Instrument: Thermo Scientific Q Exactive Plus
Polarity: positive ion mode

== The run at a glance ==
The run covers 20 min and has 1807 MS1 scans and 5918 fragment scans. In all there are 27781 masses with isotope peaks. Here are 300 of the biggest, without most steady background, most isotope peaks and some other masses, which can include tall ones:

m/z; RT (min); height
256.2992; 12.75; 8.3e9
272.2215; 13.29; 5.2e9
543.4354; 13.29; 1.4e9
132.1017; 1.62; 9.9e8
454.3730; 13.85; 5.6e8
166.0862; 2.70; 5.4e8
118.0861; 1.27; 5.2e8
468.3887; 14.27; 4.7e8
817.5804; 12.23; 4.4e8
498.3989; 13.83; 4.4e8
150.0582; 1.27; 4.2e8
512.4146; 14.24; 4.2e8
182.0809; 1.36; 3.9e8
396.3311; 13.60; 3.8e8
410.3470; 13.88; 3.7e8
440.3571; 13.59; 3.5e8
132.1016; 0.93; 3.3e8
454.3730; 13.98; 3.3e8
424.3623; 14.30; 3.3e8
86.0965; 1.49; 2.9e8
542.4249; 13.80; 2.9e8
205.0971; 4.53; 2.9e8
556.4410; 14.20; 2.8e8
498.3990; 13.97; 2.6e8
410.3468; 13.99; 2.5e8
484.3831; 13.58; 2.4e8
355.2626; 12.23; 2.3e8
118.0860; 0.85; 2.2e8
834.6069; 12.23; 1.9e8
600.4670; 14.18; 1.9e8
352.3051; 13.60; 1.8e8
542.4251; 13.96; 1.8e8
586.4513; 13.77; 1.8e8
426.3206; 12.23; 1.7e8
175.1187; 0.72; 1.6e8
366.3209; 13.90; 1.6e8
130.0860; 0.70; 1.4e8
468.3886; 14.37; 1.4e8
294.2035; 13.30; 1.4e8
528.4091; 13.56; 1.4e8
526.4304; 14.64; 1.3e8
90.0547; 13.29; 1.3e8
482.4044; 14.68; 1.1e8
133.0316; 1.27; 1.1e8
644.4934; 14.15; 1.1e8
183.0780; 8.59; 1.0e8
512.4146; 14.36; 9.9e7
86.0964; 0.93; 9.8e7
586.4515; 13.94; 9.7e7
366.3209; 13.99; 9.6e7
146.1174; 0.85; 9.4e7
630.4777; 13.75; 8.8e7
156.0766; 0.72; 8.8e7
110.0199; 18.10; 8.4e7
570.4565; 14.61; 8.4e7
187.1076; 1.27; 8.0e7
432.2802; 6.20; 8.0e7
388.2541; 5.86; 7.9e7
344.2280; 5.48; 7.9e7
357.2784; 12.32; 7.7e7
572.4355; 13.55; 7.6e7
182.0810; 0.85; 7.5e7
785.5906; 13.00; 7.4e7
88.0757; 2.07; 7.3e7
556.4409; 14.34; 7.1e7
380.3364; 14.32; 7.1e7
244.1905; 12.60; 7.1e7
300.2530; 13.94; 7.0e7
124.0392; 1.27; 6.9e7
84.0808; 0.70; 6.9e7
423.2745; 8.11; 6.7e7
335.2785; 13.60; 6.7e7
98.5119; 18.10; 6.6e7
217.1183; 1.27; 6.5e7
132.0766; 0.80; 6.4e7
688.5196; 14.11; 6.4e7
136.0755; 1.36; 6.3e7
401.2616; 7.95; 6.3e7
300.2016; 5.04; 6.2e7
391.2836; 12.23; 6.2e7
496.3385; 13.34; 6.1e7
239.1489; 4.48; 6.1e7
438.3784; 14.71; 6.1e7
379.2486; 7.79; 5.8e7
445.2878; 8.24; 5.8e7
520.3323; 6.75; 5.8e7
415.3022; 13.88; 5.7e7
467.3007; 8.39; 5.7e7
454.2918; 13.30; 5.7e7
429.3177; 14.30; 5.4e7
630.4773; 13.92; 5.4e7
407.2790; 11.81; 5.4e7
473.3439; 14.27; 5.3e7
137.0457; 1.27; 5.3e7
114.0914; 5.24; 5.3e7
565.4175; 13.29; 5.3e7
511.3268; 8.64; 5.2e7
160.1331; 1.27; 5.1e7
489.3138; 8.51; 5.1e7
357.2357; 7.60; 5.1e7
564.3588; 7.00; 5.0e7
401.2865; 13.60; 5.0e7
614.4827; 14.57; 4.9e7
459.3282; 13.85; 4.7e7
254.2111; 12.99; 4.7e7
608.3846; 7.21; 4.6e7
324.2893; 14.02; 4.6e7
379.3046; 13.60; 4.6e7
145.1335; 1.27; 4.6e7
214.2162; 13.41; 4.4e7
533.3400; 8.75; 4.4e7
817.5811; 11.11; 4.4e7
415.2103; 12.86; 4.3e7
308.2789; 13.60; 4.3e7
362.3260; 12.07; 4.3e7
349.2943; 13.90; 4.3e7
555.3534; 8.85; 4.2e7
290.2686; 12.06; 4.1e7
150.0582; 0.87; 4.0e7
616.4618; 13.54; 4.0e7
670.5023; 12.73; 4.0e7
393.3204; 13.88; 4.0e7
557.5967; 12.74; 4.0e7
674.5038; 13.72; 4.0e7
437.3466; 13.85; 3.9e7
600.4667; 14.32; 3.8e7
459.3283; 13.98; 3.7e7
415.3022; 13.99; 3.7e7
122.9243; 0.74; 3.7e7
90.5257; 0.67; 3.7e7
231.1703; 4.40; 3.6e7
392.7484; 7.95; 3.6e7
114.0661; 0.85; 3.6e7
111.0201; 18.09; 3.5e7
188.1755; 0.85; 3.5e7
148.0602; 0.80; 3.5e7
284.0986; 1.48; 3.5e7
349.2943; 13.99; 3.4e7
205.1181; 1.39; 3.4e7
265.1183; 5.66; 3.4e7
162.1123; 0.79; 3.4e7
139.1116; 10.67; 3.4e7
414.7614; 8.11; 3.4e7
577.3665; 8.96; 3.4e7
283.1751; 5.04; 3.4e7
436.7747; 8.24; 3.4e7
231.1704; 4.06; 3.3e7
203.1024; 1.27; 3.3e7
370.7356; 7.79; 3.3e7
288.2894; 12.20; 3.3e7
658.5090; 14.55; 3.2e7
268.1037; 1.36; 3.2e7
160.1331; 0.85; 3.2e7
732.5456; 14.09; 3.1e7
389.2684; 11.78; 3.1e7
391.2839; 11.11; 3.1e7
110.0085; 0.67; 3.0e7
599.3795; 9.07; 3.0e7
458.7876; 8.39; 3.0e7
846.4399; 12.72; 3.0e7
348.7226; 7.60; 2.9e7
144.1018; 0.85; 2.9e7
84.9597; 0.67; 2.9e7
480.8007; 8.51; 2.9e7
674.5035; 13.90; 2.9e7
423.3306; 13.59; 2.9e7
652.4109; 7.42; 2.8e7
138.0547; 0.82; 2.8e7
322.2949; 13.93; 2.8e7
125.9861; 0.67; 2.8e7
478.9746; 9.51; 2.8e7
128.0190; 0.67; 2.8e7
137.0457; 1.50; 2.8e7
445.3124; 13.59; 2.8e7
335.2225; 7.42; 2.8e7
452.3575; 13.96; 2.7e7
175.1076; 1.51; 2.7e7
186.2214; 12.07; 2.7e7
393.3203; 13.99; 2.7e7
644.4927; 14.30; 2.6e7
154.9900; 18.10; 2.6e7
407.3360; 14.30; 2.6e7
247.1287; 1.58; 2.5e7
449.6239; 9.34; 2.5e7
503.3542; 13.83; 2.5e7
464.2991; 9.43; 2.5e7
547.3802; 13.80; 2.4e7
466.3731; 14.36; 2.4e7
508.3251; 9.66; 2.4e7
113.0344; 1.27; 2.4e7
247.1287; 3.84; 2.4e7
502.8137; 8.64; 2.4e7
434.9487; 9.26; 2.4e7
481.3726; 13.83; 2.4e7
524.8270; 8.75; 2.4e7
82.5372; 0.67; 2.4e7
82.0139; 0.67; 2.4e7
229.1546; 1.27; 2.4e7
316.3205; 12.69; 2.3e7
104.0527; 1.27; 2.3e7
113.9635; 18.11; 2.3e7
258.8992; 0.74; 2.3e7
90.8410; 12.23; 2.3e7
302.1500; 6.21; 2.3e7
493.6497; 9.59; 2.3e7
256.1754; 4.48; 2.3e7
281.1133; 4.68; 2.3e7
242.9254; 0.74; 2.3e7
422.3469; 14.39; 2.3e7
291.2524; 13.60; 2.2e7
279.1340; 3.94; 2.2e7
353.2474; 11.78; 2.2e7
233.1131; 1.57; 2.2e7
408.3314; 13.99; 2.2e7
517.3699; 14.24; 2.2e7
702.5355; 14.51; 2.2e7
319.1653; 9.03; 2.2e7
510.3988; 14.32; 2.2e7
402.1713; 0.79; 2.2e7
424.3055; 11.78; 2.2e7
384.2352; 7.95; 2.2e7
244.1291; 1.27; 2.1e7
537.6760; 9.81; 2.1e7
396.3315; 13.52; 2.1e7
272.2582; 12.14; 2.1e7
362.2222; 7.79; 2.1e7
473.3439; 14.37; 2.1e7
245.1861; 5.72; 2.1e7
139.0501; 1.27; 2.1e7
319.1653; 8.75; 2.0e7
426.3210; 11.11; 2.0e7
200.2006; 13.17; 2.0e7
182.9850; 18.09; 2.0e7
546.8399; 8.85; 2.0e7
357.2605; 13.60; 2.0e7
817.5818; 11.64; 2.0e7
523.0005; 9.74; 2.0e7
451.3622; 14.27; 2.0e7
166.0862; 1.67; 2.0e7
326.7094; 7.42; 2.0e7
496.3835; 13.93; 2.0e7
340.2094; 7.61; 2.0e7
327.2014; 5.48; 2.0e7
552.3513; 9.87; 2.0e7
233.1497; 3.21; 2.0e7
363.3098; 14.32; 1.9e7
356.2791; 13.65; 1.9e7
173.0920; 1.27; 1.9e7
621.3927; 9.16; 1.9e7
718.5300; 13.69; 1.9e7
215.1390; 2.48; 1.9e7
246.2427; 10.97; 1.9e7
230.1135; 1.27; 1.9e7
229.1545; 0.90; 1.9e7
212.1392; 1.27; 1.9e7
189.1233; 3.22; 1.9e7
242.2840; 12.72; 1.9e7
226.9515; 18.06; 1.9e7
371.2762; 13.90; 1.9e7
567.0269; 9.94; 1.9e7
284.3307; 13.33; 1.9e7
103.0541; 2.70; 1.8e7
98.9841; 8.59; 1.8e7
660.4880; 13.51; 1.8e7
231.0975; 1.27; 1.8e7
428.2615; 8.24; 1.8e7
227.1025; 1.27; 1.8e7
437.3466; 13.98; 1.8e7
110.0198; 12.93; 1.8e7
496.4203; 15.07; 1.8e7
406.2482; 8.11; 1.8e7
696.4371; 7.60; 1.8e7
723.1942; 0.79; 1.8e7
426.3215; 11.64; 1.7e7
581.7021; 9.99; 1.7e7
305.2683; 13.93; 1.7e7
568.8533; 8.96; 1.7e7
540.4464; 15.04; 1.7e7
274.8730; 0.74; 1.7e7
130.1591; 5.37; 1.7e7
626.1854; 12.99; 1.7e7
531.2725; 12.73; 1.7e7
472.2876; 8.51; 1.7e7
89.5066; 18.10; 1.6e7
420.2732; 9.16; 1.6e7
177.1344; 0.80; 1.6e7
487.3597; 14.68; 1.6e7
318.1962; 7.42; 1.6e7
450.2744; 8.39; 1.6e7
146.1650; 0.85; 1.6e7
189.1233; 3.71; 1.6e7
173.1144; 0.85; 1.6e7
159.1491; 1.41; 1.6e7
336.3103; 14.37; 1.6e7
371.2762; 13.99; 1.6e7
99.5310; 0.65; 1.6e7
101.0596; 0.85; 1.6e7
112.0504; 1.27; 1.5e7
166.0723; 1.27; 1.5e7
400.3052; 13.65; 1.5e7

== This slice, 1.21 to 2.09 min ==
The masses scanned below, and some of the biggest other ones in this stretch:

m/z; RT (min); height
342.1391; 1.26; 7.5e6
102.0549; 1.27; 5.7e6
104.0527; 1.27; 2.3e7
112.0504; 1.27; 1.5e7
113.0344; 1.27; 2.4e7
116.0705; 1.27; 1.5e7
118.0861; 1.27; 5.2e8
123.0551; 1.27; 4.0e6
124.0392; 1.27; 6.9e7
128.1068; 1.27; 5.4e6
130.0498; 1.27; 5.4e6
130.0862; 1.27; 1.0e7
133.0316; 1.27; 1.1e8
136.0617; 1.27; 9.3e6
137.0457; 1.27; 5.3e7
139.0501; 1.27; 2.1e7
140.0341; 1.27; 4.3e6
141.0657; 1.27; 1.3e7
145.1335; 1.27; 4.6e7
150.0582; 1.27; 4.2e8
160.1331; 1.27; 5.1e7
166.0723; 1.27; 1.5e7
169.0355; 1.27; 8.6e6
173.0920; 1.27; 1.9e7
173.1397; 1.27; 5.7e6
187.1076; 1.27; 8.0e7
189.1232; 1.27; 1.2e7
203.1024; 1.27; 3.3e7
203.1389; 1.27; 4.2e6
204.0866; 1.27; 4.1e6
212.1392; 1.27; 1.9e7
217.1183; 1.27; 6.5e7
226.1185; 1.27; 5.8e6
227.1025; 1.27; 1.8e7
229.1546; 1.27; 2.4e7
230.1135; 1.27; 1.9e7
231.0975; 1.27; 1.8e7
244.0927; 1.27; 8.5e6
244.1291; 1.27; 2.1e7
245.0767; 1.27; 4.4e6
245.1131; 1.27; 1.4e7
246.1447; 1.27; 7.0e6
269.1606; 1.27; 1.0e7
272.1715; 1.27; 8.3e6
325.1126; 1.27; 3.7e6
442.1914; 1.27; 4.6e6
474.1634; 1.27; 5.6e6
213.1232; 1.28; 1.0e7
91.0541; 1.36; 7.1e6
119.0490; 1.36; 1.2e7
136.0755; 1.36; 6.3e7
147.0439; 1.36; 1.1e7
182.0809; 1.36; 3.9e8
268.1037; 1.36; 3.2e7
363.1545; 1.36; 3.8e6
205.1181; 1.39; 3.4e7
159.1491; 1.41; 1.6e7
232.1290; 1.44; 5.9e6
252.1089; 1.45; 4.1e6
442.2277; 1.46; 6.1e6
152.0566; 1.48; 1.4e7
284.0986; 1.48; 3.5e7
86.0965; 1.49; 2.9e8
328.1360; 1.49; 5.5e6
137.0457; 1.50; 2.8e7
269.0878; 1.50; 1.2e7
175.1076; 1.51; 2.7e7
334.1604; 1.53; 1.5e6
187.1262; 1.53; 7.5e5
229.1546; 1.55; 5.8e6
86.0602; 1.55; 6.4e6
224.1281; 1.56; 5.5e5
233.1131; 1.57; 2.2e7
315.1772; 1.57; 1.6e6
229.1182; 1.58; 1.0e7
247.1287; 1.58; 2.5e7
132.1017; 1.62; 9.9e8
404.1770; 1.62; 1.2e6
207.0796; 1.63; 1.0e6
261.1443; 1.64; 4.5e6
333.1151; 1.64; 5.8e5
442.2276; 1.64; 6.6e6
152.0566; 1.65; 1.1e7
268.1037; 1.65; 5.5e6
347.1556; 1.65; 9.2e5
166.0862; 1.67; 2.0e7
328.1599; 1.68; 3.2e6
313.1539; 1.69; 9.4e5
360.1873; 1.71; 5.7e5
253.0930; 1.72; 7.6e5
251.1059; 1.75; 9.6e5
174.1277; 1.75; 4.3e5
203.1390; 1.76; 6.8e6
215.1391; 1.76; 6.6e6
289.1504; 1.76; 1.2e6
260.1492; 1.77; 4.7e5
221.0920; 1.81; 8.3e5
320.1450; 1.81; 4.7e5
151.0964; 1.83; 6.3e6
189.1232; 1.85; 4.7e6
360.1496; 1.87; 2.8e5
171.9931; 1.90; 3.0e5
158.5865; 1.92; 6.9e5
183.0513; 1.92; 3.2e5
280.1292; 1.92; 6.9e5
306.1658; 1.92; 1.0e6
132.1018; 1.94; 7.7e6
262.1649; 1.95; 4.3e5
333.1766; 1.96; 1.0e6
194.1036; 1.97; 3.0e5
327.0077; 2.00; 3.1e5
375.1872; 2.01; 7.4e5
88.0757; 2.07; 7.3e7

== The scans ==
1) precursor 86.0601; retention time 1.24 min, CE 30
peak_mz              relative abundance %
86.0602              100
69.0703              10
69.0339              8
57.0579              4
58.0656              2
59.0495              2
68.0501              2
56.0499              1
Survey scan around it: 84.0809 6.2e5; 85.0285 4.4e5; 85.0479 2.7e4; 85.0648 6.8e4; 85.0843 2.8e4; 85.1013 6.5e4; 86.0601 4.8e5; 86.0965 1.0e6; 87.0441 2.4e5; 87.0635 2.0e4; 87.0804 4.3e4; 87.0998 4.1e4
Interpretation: Ion C4H8NO+, likely [M+H]+ of C4H7NO; structure open. The spectrum may be mixed.
Chance of each structure:
- 2-Pyrrolidinone, OC1=NCCC1 as [M+H]+ (0.12)
- gamma-Aminobutyric acid, NCCCC(=O)O as [M+H-H2O]+ (0.04)
- something else (0.84)
Peak assignments:
- 56.0499 C3H6N+
- 58.0656 C3H8N+
- 59.0495 C3H7O+
- 68.0501 C4H6N+
- 69.0339 C4H5O+
- 86.0602 precursor

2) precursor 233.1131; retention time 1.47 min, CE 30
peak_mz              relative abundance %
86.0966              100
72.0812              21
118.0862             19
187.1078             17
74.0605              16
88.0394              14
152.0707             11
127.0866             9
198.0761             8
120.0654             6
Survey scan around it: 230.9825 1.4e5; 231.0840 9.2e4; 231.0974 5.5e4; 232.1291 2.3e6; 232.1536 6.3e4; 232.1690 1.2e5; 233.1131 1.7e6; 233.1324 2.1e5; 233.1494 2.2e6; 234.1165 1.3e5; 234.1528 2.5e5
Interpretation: Ion C9H17N2O5+, likely [M+H]+ of C9H16N2O5; structure open. Likely class: Carboxylic acids and derivatives.
Chance of each structure for C9H16N2O5 [M+H]+:
- Aspartyl-Valine, CC(C)C(NC(=O)C(N)CC(=O)O)C(=O)O (0.18)
- something else (0.82)
Peak assignments:
- 72.0812 C4H10N+
- 74.0605 C3H8NO+
- 86.0966 C5H12N+
- 88.0394 C3H6NO2+
- 118.0862 C5H12NO2+
- 120.0654 C4H10NO3+
- 127.0866 C6H11N2O+
- 152.0707 C8H10NO2+
- 187.1078 C8H15N2O3+
- 198.0761 C9H12NO4+

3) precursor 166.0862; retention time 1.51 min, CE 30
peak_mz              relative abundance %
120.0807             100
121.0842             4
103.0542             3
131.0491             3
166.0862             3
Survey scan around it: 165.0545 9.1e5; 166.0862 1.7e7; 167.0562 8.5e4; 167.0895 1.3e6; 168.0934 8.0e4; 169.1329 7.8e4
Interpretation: Level 2: Phenylalanine | C9H11NO2 | [M+H]+ | NC(Cc1ccccc1)C(=O)O. Belongs to Carboxylic acids and derivatives.
Peak assignments:
- 103.0542 C8H7+
- 120.0807 C8H10N+
- 131.0491 C9H7O+
- 166.0862 precursor

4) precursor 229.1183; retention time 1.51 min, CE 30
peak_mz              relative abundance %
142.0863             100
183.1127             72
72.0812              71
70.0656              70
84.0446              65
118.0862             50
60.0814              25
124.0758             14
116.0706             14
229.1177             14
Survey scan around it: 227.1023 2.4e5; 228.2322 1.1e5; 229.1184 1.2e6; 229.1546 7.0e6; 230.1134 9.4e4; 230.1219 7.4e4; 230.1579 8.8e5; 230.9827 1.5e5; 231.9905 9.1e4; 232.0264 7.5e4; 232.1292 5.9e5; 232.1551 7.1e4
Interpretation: The ion is C10H17N2O4+. Likely class: Carboxylic acids and derivatives.
Peak assignments:
- 60.0814 C3H10N+
- 70.0656 C4H8N+
- 72.0812 C4H10N+
- 84.0446 C4H6NO+
- 116.0706 C5H10NO2+
- 118.0862 C5H12NO2+
- 124.0758 C7H10NO+
- 142.0863 C7H12NO2+
- 183.1127 C9H15N2O2+
- 229.1177 precursor

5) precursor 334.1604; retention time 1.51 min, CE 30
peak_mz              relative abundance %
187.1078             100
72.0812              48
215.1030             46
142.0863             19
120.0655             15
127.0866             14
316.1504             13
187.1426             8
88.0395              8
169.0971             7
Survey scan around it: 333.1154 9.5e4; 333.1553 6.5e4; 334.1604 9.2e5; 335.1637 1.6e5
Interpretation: Ion C13H24N3O7+, likely [M+H]+ of C13H23N3O7; structure open. Likely class: Polypeptides.
Chance of each structure for C13H23N3O7 [M+H]+:
- Asp-Val-Thr, CC(C)C(NC(=O)C(N)CC(=O)O)C(=O)NC(C(=O)O)C(C)O (0.49)
- something else (0.51)
Peak assignments:
- 72.0812 C4H10N+
- 88.0395 C3H6NO2+
- 120.0655 C4H10NO3+
- 127.0866 C6H11N2O+
- 142.0863 C7H12NO2+
- 169.0971 C8H13N2O2+
- 187.1078 C8H15N2O3+
- 215.1030 C9H15N2O4+
- 316.1504 C13H22N3O6+

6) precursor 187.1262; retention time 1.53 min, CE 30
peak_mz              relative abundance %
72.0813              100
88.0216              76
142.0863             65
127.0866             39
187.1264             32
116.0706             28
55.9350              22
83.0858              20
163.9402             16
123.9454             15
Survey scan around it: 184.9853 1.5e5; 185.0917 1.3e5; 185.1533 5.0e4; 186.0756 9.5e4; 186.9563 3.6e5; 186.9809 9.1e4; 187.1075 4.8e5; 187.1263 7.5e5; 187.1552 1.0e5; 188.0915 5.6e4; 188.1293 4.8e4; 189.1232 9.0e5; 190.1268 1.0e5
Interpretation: Ion C9H19N2S+, likely [M+H]+ of C9H18N2S; structure open. The spectrum may be mixed.

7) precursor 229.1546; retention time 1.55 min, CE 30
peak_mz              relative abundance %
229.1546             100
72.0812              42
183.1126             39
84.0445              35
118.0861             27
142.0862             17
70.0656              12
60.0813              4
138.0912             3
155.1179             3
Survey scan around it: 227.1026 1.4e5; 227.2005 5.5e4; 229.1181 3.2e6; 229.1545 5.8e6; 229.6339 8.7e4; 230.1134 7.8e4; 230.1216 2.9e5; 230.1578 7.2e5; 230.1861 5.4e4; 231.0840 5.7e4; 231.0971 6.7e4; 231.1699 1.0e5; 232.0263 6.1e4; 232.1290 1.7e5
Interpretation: The ion is C11H21N2O3+. Likely class: Carboxylic acids and derivatives.
Chance of each structure for C11H20N2O3 [M]+:
- Tmap, CC(C(=O)N1CCCC1C(=O)[O-])[N+](C)(C)C (0.54)
- something else (0.46)
Peak assignments:
- 60.0813 C3H10N+
- 70.0656 C4H8N+
- 72.0812 C4H10N+
- 84.0445 C4H6NO+
- 118.0861 C5H12NO2+
- 138.0912 C8H12NO+
- 142.0862 C7H12NO2+
- 155.1179 C8H15N2O+
- 183.1126 C9H15N2O2+
- 229.1546 precursor

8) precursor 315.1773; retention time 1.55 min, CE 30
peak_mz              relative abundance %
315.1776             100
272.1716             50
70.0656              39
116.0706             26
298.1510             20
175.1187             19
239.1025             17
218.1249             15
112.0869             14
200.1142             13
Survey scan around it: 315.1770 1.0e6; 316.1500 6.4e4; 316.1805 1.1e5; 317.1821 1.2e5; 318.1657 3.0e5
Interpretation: Ion C12H23N6O4+, likely [M+H]+ of C12H22N6O4; structure open. Likely class: Polypeptides.
Peak assignments:
- 70.0656 C4H8N+
- 112.0869 C5H10N3+
- 116.0706 C5H10NO2+
- 175.1187 C6H15N4O2+
- 200.1142 C7H14N5O2+
- 218.1249 C7H16N5O3+
- 272.1716 C11H22N5O3+
- 298.1510 C12H20N5O4+
- 315.1776 precursor

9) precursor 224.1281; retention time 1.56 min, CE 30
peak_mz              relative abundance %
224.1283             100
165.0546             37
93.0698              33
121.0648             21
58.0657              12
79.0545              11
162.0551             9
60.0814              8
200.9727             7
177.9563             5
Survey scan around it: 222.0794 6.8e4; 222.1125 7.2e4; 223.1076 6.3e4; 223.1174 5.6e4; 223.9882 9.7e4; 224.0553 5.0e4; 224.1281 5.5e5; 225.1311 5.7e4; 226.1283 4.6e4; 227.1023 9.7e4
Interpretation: The ion is C12H18NO3+.
Peak assignments:
- 58.0657 C3H8N+
- 60.0814 C3H10N+
- 79.0545 C6H7+
- 93.0698 C7H9+
- 121.0648 C8H9O+
- 162.0551 C9H8NO2+
- 165.0546 C9H9O3+
- 224.1283 precursor

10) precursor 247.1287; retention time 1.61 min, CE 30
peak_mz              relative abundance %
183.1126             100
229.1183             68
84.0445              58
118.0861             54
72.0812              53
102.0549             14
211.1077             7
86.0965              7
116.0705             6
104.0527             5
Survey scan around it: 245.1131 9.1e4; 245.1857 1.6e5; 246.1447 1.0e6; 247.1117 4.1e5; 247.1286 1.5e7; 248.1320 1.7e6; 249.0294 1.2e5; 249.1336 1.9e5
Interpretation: [M+H]+ of C10H18N2O5; a weak lead is H-glu-val-oh, CC(C)C(NC(=O)C(N)CCC(=O)O)C(=O)O or something close to it. Likely class: Carboxylic acids and derivatives.
Peak assignments:
- 72.0812 C4H10N+
- 84.0445 C4H6NO+
- 86.0965 C5H12N+
- 102.0549 C4H8NO2+
- 116.0705 C5H10NO2+
- 118.0861 C5H12NO2+
- 183.1126 C9H15N2O2+
- 211.1077 C10H15N2O3+
- 229.1183 C10H17N2O4+

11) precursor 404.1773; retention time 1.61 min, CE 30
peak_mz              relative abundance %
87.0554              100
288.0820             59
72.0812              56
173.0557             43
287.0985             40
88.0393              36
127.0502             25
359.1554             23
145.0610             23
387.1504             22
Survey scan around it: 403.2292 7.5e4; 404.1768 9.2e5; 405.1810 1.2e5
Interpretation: Ion C15H26N5O8+, likely [M+H]+ of C15H25N5O8; structure open. Likely class: Polypeptides.
Chance of each structure for C15H25N5O8 [M+H]+:
- CC(C)C(NC(=O)C(CC(N)=O)NC(=O)CNC(=O)C(N)CC(=O)O)C(=O)O (in silico) (0.13)
- CC(C)C(NC(=O)C(CC(N)=O)NC(=O)C(CC(=O)O)NC(=O)CN)C(=O)O (in silico) (0.06)
- something else (0.81)
Peak assignments:
- 72.0812 C4H10N+
- 87.0554 C3H7N2O+
- 88.0393 C3H6NO2+
- 127.0502 C5H7N2O2+
- 145.0610 C5H9N2O3+
- 173.0557 C6H9N2O4+
- 287.0985 C10H15N4O6+
- 288.0820 C10H14N3O7+
- 359.1554 C14H23N4O7+
- 387.1504 C15H23N4O8+

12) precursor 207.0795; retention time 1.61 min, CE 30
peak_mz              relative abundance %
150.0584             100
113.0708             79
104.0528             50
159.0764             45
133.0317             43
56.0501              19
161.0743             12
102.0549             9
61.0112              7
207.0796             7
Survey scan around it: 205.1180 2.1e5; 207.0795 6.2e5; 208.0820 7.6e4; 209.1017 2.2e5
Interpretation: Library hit: Glycyl-dl-methionine; C7H14N2O3S; [M+H]+; CSCCC(NC(=O)CN)C(=O)O. Class: Organic acids and derivatives > Carboxylic acids and derivatives.
Peak assignments:
- 56.0501 C3H6N+
- 61.0112 C2H5S+
- 102.0549 C4H8NO2+
- 104.0528 C4H10NS+
- 113.0708 C5H9N2O+
- 133.0317 C5H9O2S+ (piece *C(CCSC)C(=O)O)
- 150.0584 C5H12NO2S+ (piece *NC(CCSC)C(=O)O)
- 159.0764 C6H11N2O3+
- 161.0743 C6H13N2OS+
- 207.0796 precursor

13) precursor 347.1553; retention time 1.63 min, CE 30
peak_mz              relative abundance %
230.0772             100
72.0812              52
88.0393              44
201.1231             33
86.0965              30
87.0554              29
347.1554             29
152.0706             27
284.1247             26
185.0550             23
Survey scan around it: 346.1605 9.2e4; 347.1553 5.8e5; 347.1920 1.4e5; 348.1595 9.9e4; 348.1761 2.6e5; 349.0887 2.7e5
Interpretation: [M+H]+ of C13H22N4O7; a weak lead is Asn-Asp-Val, CC(C)C(NC(=O)C(CC(=O)O)NC(=O)C(N)CC(N)=O)C(=O)O or something close to it.
Chance of each structure for C13H22N4O7 [M+H]+:
- Asn-Asp-Val, CC(C)C(NC(=O)C(CC(=O)O)NC(=O)C(N)CC(N)=O)C(=O)O (0.28)
- Asp-Asn-Val, CC(C)C(NC(=O)C(CC(N)=O)NC(=O)C(N)CC(=O)O)C(=O)O (0.04)
- something else (0.68)
Peak assignments:
- 72.0812 C4H10N+
- 86.0965 C5H12N+
- 87.0554 C3H7N2O+
- 88.0393 C3H6NO2+
- 152.0706 C8H10NO2+
- 185.0550 C7H9N2O4+
- 201.1231 C9H17N2O3+
- 230.0772 C8H12N3O5+
- 284.1247 C12H18N3O5+
- 347.1554 precursor

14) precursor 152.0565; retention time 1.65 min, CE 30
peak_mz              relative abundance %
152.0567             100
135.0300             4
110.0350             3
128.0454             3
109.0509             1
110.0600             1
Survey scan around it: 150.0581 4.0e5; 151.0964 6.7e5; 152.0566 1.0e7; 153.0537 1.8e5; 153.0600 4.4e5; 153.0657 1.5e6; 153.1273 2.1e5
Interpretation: The ion is C5H6N5O+. Likely class: Imidazopyrimidines. Possibly formed in the source.
Peak assignments:
- 109.0509 C4H5N4+
- 110.0350 C4H4N3O+
- 135.0300 C5H3N4O+
- 152.0567 precursor

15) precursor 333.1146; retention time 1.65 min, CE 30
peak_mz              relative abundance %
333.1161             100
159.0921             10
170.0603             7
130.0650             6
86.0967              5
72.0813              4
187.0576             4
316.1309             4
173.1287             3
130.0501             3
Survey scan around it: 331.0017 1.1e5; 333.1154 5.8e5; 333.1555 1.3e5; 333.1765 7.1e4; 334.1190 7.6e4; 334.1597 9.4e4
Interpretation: Tentative formulas, best first: C12H22N4O3PS+, score 0.28. Neutral losses: C6H10O4 to 187.0576. Fragments with one fitting formula: 130.0650 C9H8N+, 130.0501 C5H8NO3+, 86.0967 C5H12N+, 72.0813 C4H10N+.

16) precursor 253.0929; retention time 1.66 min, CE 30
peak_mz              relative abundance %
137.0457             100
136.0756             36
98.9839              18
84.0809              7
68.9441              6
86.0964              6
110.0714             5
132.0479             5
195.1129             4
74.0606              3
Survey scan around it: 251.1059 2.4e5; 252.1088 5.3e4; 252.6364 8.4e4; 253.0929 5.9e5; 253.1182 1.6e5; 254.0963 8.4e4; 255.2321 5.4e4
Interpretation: Ion C10H13N4O4+, likely [M+H]+ of C10H12N4O4; structure open.
Peak assignments:
- 84.0809 C5H10N+
- 110.0714 C5H8N3+
- 136.0756 C8H10NO+
- 137.0457 C5H5N4O+

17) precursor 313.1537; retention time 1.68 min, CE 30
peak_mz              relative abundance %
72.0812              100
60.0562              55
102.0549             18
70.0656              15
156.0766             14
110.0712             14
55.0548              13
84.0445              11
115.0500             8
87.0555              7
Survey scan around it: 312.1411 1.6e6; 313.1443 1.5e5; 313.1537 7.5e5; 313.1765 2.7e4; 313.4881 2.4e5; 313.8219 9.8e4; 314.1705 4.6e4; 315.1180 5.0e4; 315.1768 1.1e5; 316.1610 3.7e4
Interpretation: Fragments with one fitting formula: 115.0500 C4H7N2O2+, 110.0712 C5H8N3+, 102.0549 C4H8NO2+, 87.0555 C3H7N2O+, 84.0445 C4H6NO+, 72.0812 C4H10N+, 70.0656 C4H8N+, 55.0548 C4H7+.

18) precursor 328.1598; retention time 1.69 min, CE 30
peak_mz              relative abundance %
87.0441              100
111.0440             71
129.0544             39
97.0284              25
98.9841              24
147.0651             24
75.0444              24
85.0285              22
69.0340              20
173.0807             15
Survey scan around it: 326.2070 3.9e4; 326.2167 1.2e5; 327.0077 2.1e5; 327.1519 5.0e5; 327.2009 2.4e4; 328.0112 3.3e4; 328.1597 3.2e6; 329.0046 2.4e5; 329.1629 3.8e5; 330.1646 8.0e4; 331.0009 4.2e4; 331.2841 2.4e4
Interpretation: Ion C12H26NO9+, likely [M+NH4]+ of C12H22O9; structure open.
Peak assignments:
- 69.0340 C4H5O+
- 75.0444 C3H7O2+
- 85.0285 C4H5O2+
- 87.0441 C4H7O2+
- 97.0284 C5H5O2+
- 111.0440 C6H7O2+
- 129.0544 C6H9O3+
- 147.0651 C6H11O4+
- 173.0807 C8H13O4+

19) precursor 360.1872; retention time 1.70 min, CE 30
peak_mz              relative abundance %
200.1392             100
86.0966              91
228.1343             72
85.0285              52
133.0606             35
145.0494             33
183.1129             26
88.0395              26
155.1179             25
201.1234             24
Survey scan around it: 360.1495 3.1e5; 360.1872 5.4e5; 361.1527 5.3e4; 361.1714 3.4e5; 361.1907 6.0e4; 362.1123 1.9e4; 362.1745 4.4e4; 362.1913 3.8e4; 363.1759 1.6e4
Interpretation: Ion C14H26N5O6+, likely [M+H]+ of C14H25N5O6; structure open. Likely class: Polypeptides.
Chance of each structure for C14H25N5O6 [M+H]+:
- Asn-Leu-Asn, CC(C)CC(NC(=O)C(N)CC(N)=O)C(=O)NC(CC(N)=O)C(=O)O (0.18)
- Asn-Ile-Asn, CCC(C)C(NC(=O)C(N)CC(N)=O)C(=O)NC(CC(N)=O)C(=O)O (0.11)
- something else (0.71)
Peak assignments:
- 85.0285 C4H5O2+
- 86.0966 C5H12N+
- 88.0395 C3H6NO2+
- 133.0606 C4H9N2O3+
- 145.0494 C6H9O4+
- 155.1179 C8H15N2O+
- 183.1129 C9H15N2O2+
- 200.1392 C9H18N3O2+
- 201.1234 C9H17N2O3+
- 228.1343 C10H18N3O3+

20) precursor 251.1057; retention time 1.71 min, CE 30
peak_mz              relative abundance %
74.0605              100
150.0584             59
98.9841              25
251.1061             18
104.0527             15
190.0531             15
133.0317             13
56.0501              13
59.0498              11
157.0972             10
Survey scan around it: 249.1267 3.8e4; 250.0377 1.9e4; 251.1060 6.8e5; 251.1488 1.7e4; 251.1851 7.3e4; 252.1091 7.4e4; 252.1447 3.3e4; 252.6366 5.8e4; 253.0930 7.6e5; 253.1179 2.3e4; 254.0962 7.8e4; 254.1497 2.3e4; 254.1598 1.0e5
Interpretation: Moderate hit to Thr-Met, CSCCC(NC(=O)C(N)C(C)O)C(=O)O; C9H18N2O4S as [M+H]+. The formula is firmer than the structure. Belongs to Carboxylic acids and derivatives.
Peak assignments:
- 56.0501 C3H6N+
- 59.0498 C3H7O+
- 74.0605 C3H8NO+
- 104.0527 C4H10NS+
- 133.0317 C5H9O2S+
- 150.0584 C5H12NO2S+
- 157.0972 C7H13N2O2+
- 190.0531 C7H12NO3S+
- 251.1061 precursor

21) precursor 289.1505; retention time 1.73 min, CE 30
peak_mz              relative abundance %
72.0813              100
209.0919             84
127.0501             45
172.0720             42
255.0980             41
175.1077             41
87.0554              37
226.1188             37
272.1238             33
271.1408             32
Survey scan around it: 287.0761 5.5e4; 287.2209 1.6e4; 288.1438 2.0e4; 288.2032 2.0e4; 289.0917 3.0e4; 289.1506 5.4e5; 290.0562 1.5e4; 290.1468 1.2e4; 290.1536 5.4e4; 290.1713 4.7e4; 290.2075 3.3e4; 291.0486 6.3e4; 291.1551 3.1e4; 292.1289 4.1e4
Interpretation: Likely Asn-Gly-Val, CC(C)C(NC(=O)CNC(=O)C(N)CC(N)=O)C(=O)O or a close isomer (C11H20N4O5, [M+H]+).
Peak assignments:
- 72.0813 C4H10N+
- 87.0554 C3H7N2O+
- 127.0501 C5H7N2O2+
- 172.0720 C6H10N3O3+
- 175.1077 C7H15N2O3+
- 209.0919 C10H13N2O3+
- 226.1188 C10H16N3O3+
- 271.1408 C11H19N4O4+
- 272.1238 C11H18N3O5+

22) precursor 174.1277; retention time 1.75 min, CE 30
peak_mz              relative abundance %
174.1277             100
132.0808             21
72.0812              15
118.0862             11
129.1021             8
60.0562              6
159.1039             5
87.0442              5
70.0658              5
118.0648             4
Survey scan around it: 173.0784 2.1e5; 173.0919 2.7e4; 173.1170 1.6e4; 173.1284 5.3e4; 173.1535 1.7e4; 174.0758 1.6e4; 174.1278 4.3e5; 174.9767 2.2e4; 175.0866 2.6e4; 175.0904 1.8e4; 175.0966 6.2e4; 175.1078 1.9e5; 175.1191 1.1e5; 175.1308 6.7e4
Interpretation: The ion is C12H16N+.
Chance of each structure for C12H15N [M+H]+:
- 2,2,4-Trimethyl-1,2-dihydroquinoline, CC1=CC(C)(C)Nc2ccccc21 (0.31)
- something else (0.69)
Peak assignments:
- 70.0658 C4H8N+
- 72.0812 C4H10N+
- 118.0648 C8H8N+
- 132.0808 C9H10N+
- 159.1039 C11H13N+•
- 174.1277 precursor

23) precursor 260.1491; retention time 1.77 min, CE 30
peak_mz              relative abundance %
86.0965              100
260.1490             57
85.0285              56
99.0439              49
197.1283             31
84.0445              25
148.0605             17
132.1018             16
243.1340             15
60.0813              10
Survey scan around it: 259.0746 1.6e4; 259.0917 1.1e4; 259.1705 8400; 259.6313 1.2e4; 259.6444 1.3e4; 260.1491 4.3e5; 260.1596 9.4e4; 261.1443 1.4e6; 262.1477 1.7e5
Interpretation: Fragments are those of a acylcarnitine. Mass fits CAR 5:1;O, C12H21NO5, as [M+H]+.
Peak assignments:
- 60.0813 C3H10N+
- 84.0445 C4H6NO+
- 85.0285 C4H5O2+
- 86.0965 C5H12N+
- 99.0439 C5H7O2+
- 132.1018 C6H14NO2+
- 148.0605 C5H10NO4+
- 260.1490 precursor

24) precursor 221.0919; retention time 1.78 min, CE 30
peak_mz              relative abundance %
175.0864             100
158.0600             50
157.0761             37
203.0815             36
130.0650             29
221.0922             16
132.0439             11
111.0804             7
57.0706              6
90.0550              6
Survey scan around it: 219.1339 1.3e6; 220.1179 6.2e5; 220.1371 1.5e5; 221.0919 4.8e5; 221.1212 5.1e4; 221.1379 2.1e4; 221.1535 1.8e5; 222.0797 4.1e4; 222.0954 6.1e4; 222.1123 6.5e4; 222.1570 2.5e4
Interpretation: [M+H]+ of C11H12N2O3; best candidate, uncertain: Oxindolylalanine, NC(CC1C(=O)Nc2ccccc21)C(=O)O.
Chance of each structure for C11H12N2O3 [M+H]+:
- Oxindolylalanine, NC(CC1C(=O)Nc2ccccc21)C(=O)O (0.61)
- O=C(O)C1CC2c3ccccc3NOC2N1 (0.04)
- 2-(3-amino-2-oxo-3,4-dihydro-1H-quinolin-4-yl)acetic acid, NC1C(=O)Nc2ccccc2C1CC(=O)O (0.04)
- O=C(O)C1CC2(O)c3ccccc3NC2N1 (0.03)
- something else (0.28)
Peak assignments:
- 57.0706 C4H9+
- 90.0550 C3H8NO2+
- 111.0804 C7H11O+
- 130.0650 C9H8N+
- 132.0439 C8H6NO+
- 157.0761 C10H9N2+
- 158.0600 C10H8NO+
- 175.0864 C10H11N2O+
- 203.0815 C11H11N2O2+
- 221.0922 precursor

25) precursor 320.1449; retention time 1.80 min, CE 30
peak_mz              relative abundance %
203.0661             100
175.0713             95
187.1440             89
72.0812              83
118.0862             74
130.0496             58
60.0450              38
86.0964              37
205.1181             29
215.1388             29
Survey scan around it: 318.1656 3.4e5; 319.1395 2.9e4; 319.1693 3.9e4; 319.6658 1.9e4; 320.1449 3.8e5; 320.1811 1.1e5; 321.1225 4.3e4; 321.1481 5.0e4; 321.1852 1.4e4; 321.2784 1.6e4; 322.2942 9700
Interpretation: Ion C12H22N3O7+, likely [M+H]+ of C12H21N3O7; structure open.
Chance of each structure for C12H21N3O7 [M+H]+:
- Asp-Ser-Val, CC(C)C(NC(=O)C(CO)NC(=O)C(N)CC(=O)O)C(=O)O (0.44)
- something else (0.56)
Peak assignments:
- 60.0450 C2H6NO+
- 72.0812 C4H10N+
- 86.0964 C5H12N+
- 118.0862 C5H12NO2+
- 130.0496 C5H8NO3+
- 175.0713 C6H11N2O4+
- 187.1440 C9H19N2O2+
- 203.0661 C7H11N2O5+
- 205.1181 C8H17N2O4+
- 215.1388 C10H19N2O3+

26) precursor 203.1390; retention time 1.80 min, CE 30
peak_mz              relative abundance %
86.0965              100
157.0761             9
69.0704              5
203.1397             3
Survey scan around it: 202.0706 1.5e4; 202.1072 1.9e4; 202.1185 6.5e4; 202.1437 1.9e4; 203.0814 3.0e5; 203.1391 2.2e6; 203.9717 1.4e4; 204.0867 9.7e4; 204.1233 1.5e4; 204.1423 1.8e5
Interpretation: The ion is C9H19N2O3+. Likely class: Carboxylic acids and derivatives.
Peak assignments:
- 69.0704 C5H9+
- 86.0965 C5H12N+
- 203.1397 precursor

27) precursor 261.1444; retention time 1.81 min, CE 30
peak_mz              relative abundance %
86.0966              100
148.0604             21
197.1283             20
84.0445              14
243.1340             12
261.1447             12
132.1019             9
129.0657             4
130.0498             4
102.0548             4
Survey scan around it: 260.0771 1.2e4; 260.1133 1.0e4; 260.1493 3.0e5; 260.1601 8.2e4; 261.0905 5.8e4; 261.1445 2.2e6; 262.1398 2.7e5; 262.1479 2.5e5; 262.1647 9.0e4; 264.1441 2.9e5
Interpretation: Ion C11H21N2O5+, likely [M+H]+ of C11H20N2O5; structure open. Likely class: Carboxylic acids and derivatives.
Chance of each structure for C11H20N2O5 [M+H]+:
- Glu-Leu, CC(C)CC(NC(=O)C(N)CCC(=O)O)C(=O)O (0.13)
- glutamylisoleucine, CCC(C)C(NC(=O)C(N)CCC(=O)O)C(=O)O (0.10)
- something else (0.77)
Peak assignments:
- 84.0445 C4H6NO+
- 86.0966 C5H12N+
- 129.0657 C5H9N2O2+
- 130.0498 C5H8NO3+
- 132.1019 C6H14NO2+
- 148.0604 C5H10NO4+
- 197.1283 C10H17N2O2+
- 243.1340 C11H19N2O4+
- 261.1447 precursor

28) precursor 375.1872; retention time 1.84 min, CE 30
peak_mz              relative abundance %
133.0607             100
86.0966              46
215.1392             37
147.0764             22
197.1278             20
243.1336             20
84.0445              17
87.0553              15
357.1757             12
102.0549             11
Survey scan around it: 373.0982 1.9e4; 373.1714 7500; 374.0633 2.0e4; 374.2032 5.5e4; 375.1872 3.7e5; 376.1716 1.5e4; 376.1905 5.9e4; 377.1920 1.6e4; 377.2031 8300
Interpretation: Ion C15H27N4O7+, likely [M+H]+ of C15H26N4O7; structure open. Likely class: Polypeptides.
Chance of each structure for C15H26N4O7 [M+H]+:
- Glu-Leu-Asn, CC(C)CC(NC(=O)C(N)CCC(=O)O)C(=O)NC(CC(N)=O)C(=O)O (0.10)
- Glu-Ile-Asn, CCC(C)C(NC(=O)C(N)CCC(=O)O)C(=O)NC(CC(N)=O)C(=O)O (0.06)
- something else (0.84)
Peak assignments:
- 84.0445 C4H6NO+
- 86.0966 C5H12N+
- 87.0553 C3H7N2O+
- 102.0549 C4H8NO2+
- 133.0607 C4H9N2O3+
- 147.0764 C5H11N2O3+
- 197.1278 C10H17N2O2+
- 215.1392 C10H19N2O3+
- 243.1336 C11H19N2O4+
- 357.1757 C15H25N4O6+

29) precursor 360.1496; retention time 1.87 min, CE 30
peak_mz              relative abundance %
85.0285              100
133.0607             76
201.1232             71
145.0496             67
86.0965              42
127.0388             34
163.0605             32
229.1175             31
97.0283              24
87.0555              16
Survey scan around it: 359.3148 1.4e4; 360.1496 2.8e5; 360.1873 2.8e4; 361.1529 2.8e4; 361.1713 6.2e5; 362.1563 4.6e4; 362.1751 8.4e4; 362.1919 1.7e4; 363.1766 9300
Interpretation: The ion is C12H26NO11+. Likely class: Organooxygen compounds.
Peak assignments:
- 85.0285 C4H5O2+
- 97.0283 C5H5O2+
- 127.0388 C6H7O3+
- 145.0496 C6H9O4+
- 163.0605 C6H11O5+

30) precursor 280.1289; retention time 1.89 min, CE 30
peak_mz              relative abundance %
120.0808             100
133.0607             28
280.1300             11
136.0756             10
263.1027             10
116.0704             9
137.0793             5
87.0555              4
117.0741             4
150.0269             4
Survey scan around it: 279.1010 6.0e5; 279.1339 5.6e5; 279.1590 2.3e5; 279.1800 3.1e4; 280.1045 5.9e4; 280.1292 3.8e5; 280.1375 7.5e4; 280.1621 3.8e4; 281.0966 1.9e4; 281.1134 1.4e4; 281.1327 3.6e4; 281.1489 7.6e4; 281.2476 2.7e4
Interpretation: [M+H]+ of C13H17N3O4; a weak lead is Phe-Asn, NC(=O)CC(NC(=O)C(N)Cc1ccccc1)C(=O)O or something close to it. Likely class: Carboxylic acids and derivatives.
Peak assignments:
- 87.0555 C3H7N2O+
- 116.0704 C5H10NO2+
- 120.0808 C8H10N+
- 133.0607 C4H9N2O3+
- 136.0756 C8H10NO+
- 263.1027 C13H15N2O4+
- 280.1300 precursor

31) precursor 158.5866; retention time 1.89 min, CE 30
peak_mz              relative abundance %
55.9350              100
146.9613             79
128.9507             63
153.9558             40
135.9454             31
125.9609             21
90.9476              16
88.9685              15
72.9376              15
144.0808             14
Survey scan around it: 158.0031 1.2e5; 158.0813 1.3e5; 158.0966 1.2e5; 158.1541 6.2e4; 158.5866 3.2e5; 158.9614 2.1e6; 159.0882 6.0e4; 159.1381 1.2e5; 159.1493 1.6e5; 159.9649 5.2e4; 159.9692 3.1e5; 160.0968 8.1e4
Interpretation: Reads as inorganic or metal-containing ion. The spectrum may be mixed.

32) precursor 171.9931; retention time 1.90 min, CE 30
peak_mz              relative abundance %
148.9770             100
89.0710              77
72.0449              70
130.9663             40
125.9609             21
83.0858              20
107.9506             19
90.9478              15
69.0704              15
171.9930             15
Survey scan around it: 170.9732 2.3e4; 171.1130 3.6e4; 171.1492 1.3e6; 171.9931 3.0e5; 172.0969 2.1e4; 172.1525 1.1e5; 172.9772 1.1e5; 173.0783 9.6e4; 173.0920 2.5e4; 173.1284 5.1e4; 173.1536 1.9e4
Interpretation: Likely iron adduct ion: FeC4H8N2O2+.

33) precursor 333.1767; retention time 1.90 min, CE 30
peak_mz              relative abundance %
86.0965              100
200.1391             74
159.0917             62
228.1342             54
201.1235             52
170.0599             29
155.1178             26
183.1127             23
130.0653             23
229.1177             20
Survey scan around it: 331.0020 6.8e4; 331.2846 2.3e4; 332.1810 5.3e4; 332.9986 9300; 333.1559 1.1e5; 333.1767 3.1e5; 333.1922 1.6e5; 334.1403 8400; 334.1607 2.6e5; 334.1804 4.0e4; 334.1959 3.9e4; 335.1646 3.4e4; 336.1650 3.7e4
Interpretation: Ion C13H25N4O6+, likely [M+H]+ of C13H24N4O6; structure open. Likely class: Polypeptides.
Chance of each structure for C13H24N4O6 [M+H]+:
- Asn-Leu-Ser, CC(C)CC(NC(=O)C(N)CC(N)=O)C(=O)NC(CO)C(=O)O (0.20)
- Asn-Ile-Ser, CCC(C)C(NC(=O)C(N)CC(N)=O)C(=O)NC(CO)C(=O)O (0.04)
- something else (0.76)
Peak assignments:
- 86.0965 C5H12N+
- 130.0653 C9H8N+
- 155.1178 C8H15N2O+
- 159.0917 C10H11N2+
- 170.0599 C11H8NO+
- 183.1127 C9H15N2O2+
- 200.1391 C9H18N3O2+
- 201.1235 C9H17N2O3+
- 228.1342 C10H18N3O3+
- 229.1177 C10H17N2O4+

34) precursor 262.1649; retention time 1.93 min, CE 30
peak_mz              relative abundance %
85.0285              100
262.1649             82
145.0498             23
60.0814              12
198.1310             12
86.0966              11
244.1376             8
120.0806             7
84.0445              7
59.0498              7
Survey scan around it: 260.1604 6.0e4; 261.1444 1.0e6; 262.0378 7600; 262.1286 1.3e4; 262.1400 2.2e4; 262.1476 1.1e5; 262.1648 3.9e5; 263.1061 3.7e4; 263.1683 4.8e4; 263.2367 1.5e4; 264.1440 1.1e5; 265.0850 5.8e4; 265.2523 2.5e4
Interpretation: Lipid: CAR 5:0;O (C12H23NO5, [M+H]+). The places of the oxygens and of any double bond are not determined.
Peak assignments:
- 59.0498 C3H7O+
- 60.0814 C3H10N+
- 84.0445 C4H6NO+
- 85.0285 C4H5O2+
- 86.0966 C5H12N+
- 120.0806 C8H10N+
- 145.0498 C6H9O4+
- 262.1649 precursor

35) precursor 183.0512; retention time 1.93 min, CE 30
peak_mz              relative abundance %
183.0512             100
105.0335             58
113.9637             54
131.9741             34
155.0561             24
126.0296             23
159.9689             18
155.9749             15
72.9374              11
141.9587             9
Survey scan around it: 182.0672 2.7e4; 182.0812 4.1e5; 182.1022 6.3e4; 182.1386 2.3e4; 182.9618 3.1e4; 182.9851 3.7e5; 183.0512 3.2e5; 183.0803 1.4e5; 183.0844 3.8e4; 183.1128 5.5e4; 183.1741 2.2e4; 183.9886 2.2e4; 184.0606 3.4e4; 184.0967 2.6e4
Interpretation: The ion is C6H7N4O3+. The spectrum may be mixed.

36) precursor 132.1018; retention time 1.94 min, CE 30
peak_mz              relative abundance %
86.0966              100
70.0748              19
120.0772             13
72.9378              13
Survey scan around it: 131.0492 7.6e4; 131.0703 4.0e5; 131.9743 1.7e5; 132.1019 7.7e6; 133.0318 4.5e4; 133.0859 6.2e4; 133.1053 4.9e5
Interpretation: The ion is C6H14NO2+. Likely class: Carboxylic acids and derivatives. Possibly formed in the source.
Peak assignments:
- 86.0966 C5H12N+

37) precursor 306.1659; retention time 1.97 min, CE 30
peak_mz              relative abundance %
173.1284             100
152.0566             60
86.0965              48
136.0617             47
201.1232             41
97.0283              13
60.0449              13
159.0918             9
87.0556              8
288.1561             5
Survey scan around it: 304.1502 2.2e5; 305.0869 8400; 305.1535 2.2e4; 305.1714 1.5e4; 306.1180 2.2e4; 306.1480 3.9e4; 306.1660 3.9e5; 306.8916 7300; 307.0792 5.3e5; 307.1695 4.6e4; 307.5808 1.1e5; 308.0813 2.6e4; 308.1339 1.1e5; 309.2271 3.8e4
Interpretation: Ion C12H24N3O6+, likely [M+H]+ of C12H23N3O6; structure open.
Peak assignments:
- 60.0449 C2H6NO+
- 86.0965 C5H12N+
- 87.0556 C3H7N2O+
- 97.0283 C5H5O2+
- 159.0918 C10H11N2+
- 173.1284 C8H17N2O2+
- 201.1232 C9H17N2O3+
- 288.1561 C12H22N3O5+

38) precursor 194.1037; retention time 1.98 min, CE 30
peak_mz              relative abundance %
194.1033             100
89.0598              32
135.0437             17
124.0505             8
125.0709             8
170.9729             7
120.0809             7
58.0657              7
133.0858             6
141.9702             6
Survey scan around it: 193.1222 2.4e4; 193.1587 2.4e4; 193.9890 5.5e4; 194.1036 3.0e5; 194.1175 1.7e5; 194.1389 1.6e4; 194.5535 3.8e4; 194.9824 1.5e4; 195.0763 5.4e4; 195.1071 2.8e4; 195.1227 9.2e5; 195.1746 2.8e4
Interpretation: Ion formula probably C8H12N5O+. This spectrum alone may not be enough to confirm it.

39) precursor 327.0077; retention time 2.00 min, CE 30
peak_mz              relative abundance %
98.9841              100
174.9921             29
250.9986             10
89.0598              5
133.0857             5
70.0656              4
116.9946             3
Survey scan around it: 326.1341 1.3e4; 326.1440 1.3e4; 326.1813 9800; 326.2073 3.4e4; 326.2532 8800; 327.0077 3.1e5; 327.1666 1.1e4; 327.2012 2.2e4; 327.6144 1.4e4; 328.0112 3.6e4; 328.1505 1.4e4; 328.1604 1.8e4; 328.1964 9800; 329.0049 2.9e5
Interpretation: Ion formula probably C9H19Cl3O4P+.
Chance of each structure for C9H18Cl3O4P [M+H]+:
- Tris(2-chloropropyl) phosphate, CC(Cl)COP(=O)(OCC(C)Cl)OCC(C)Cl (0.19)
- Tris(1-chloro-2-propyl)phosphate, CC(CCl)OP(=O)(OC(C)CCl)OC(C)CCl (0.17)
- bis(1-chloropropan-2-yl) 2-chloropropyl phosphate, CC(Cl)COP(=O)(OC(C)CCl)OC(C)CCl (0.06)
- 1-chloropropan-2-yl bis(2-chloropropyl) phosphate, CC(Cl)COP(=O)(OCC(C)Cl)OC(C)CCl (0.04)
- Tris(3-chloropropyl) phosphate, O=P(OCCCCl)(OCCCCl)OCCCCl (0.04)
- something else (0.50)

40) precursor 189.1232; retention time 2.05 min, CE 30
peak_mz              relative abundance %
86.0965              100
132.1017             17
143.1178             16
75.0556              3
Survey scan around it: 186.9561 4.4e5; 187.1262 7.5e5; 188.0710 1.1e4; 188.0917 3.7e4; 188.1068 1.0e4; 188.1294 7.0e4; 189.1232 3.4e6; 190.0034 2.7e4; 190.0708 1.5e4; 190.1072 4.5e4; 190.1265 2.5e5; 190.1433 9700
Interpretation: Ion C8H17N2O3+, likely [M+H]+ of C8H16N2O3; structure open. Likely class: Carboxylic acids and derivatives.
Chance of each structure for C8H16N2O3 [M+H]+:
- Gly-Ile, CCC(C)C(NC(=O)CN)C(=O)O (0.16)
- Gly-Leu, CC(C)CC(NC(=O)CN)C(=O)O (0.12)
- something else (0.72)
Peak assignments:
- 86.0965 C5H12N+
- 132.1017 C6H14NO2+
- 143.1178 C7H15N2O+

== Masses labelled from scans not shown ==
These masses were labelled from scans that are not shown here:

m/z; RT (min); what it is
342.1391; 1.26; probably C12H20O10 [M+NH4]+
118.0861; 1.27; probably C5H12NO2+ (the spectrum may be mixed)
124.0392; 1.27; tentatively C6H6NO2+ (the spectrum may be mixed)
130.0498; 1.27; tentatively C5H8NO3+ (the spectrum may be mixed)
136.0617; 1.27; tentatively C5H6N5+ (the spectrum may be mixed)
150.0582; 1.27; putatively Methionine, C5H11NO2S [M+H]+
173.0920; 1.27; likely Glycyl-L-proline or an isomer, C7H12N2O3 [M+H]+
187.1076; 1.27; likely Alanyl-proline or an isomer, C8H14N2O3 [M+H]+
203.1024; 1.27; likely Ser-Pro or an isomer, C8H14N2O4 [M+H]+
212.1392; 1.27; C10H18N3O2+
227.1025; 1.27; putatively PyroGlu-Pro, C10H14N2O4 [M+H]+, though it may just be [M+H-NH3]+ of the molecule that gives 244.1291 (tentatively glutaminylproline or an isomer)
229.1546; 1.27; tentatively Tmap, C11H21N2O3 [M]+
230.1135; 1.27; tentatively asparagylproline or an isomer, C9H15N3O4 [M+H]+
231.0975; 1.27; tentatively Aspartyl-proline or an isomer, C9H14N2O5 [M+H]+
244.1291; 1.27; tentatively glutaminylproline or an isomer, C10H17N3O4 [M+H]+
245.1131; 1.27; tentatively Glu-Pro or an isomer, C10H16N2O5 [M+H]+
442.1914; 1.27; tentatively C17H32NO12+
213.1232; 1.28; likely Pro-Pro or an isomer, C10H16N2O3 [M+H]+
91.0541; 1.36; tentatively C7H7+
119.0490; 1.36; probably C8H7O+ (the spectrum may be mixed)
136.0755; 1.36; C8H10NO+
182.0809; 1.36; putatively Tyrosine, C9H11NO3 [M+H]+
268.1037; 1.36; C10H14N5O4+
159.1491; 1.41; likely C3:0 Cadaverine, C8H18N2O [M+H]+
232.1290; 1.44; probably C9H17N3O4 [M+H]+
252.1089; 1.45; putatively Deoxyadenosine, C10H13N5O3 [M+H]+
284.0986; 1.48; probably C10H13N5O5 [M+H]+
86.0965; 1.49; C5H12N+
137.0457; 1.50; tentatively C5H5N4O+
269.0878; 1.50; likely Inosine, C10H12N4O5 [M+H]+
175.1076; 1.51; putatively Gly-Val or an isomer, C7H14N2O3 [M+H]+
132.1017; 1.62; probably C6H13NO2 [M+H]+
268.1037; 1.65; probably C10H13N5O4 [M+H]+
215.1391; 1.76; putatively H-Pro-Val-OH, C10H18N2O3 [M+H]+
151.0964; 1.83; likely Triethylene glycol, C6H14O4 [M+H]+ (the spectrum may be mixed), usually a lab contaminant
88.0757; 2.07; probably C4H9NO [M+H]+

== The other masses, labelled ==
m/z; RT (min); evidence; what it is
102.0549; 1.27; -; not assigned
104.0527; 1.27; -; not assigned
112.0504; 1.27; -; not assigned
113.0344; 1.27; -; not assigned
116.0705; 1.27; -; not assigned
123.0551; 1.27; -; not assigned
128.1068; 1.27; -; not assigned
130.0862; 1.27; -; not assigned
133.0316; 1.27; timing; probably [M+H-NH3]+ of the molecule that gives 150.0582 (putatively Methionine)
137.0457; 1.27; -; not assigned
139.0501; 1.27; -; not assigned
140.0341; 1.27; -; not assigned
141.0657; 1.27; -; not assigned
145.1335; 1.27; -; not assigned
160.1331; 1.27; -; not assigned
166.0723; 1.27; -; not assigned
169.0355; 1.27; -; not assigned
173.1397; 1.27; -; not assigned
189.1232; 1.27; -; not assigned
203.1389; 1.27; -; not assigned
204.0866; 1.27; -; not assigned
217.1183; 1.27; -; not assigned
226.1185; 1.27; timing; probably [M+H-H2O]+ of the molecule that gives 244.1291 (tentatively glutaminylproline or an isomer)
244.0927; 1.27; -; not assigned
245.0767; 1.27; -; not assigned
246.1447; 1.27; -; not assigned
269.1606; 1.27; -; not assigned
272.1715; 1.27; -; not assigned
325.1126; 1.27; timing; probably [M+H]+ of the molecule that gives 342.1391 (C12H20O10)
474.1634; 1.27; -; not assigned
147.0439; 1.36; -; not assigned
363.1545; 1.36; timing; probably [2M+H]+ of the molecule that gives 182.0809 (putatively Tyrosine)
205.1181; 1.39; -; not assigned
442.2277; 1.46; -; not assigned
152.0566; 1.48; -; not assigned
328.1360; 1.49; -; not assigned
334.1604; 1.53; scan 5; probably C13H23N3O7 [M+H]+
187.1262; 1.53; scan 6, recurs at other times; probably C9H18N2S [M+H]+ (the spectrum may be mixed) (perhaps background, or a peak's tail)
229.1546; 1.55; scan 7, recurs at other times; C11H21N2O3+ (perhaps background, or a peak's tail)
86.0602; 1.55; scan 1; probably C4H7NO [M+H]+ (the spectrum may be mixed)
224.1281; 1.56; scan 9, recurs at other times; C12H18NO3+ (perhaps background, or a peak's tail)
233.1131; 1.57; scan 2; probably C9H16N2O5 [M+H]+
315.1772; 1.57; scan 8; probably C12H22N6O4 [M+H]+
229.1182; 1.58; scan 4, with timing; probably [M+H-H2O]+ of the molecule that gives 247.1287 (tentatively H-glu-val-oh or an isomer)
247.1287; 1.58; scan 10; tentatively H-glu-val-oh or an isomer, C10H18N2O5 [M+H]+
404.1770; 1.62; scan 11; probably C15H25N5O8 [M+H]+
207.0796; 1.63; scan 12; putatively Glycyl-dl-methionine, C7H14N2O3S [M+H]+
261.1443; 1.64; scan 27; probably C11H20N2O5 [M+H]+
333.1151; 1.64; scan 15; not assigned
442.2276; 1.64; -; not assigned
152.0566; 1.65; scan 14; C5H6N5O+
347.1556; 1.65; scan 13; tentatively Asn-Asp-Val or an isomer, C13H22N4O7 [M+H]+
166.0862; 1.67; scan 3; putatively Phenylalanine, C9H11NO2 [M+H]+
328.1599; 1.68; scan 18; probably C12H22O9 [M+NH4]+
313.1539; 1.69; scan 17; not assigned
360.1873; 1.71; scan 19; probably C14H25N5O6 [M+H]+
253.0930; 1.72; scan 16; probably C10H12N4O4 [M+H]+
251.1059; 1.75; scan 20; tentatively Thr-Met or an isomer, C9H18N2O4S [M+H]+
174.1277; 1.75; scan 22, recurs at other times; C12H16N+ (perhaps background, or a peak's tail)
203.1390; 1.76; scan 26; C9H19N2O3+
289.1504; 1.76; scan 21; likely Asn-Gly-Val or an isomer, C11H20N4O5 [M+H]+
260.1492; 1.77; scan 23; CAR 5:1;O, C12H21NO5 [M+H]+
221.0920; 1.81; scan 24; tentatively Oxindolylalanine, C11H12N2O3 [M+H]+
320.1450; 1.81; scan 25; probably C12H21N3O7 [M+H]+
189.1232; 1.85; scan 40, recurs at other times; probably C8H16N2O3 [M+H]+ (perhaps background, or a peak's tail)
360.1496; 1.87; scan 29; C12H26NO11+
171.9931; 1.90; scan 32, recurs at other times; probably an iron adduct ion (perhaps background, or a peak's tail)
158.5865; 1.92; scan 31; probably an inorganic or metal-containing ion
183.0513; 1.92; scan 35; probably C6H7N4O3+ (the spectrum may be mixed)
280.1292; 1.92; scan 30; tentatively Phe-Asn or an isomer, C13H17N3O4 [M+H]+
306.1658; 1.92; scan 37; probably C12H23N3O6 [M+H]+
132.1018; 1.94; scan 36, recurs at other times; C6H14NO2+ (perhaps background, or a peak's tail)
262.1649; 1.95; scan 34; CAR 5:0;O, C12H23NO5 [M+H]+
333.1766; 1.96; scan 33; probably C13H24N4O6 [M+H]+
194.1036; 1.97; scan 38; tentatively C8H12N5O+
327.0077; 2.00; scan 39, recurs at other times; tentatively C9H19Cl3O4P+ (perhaps background, or a peak's tail)
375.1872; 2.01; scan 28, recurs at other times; probably C15H26N4O7 [M+H]+ (perhaps background, or a peak's tail)

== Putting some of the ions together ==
- At 1.26 min, 2 masses probably come from one molecule, C12H20O10: 342.1391 [M+NH4]+ and 325.1126 [M+H]+.
- At 1.27 min, 2 masses probably come from one molecule, putatively Methionine (C5H11NO2S): 150.0582 [M+H]+ and 133.0316 [M+H-NH3]+.
- At 1.27 min, 2 masses probably come from one molecule, tentatively glutaminylproline or an isomer (C10H17N3O4): 244.1291 [M+H]+ and 226.1185 [M+H-H2O]+.
- At 1.36 min, 2 masses probably come from one molecule, putatively Tyrosine (C9H11NO3): 182.0809 [M+H]+ and 363.1545 [2M+H]+.
- At 1.58 min, 2 masses probably come from one molecule, tentatively H-glu-val-oh or an isomer (C10H18N2O5): 247.1287 [M+H]+ and 229.1182 [M+H-H2O]+.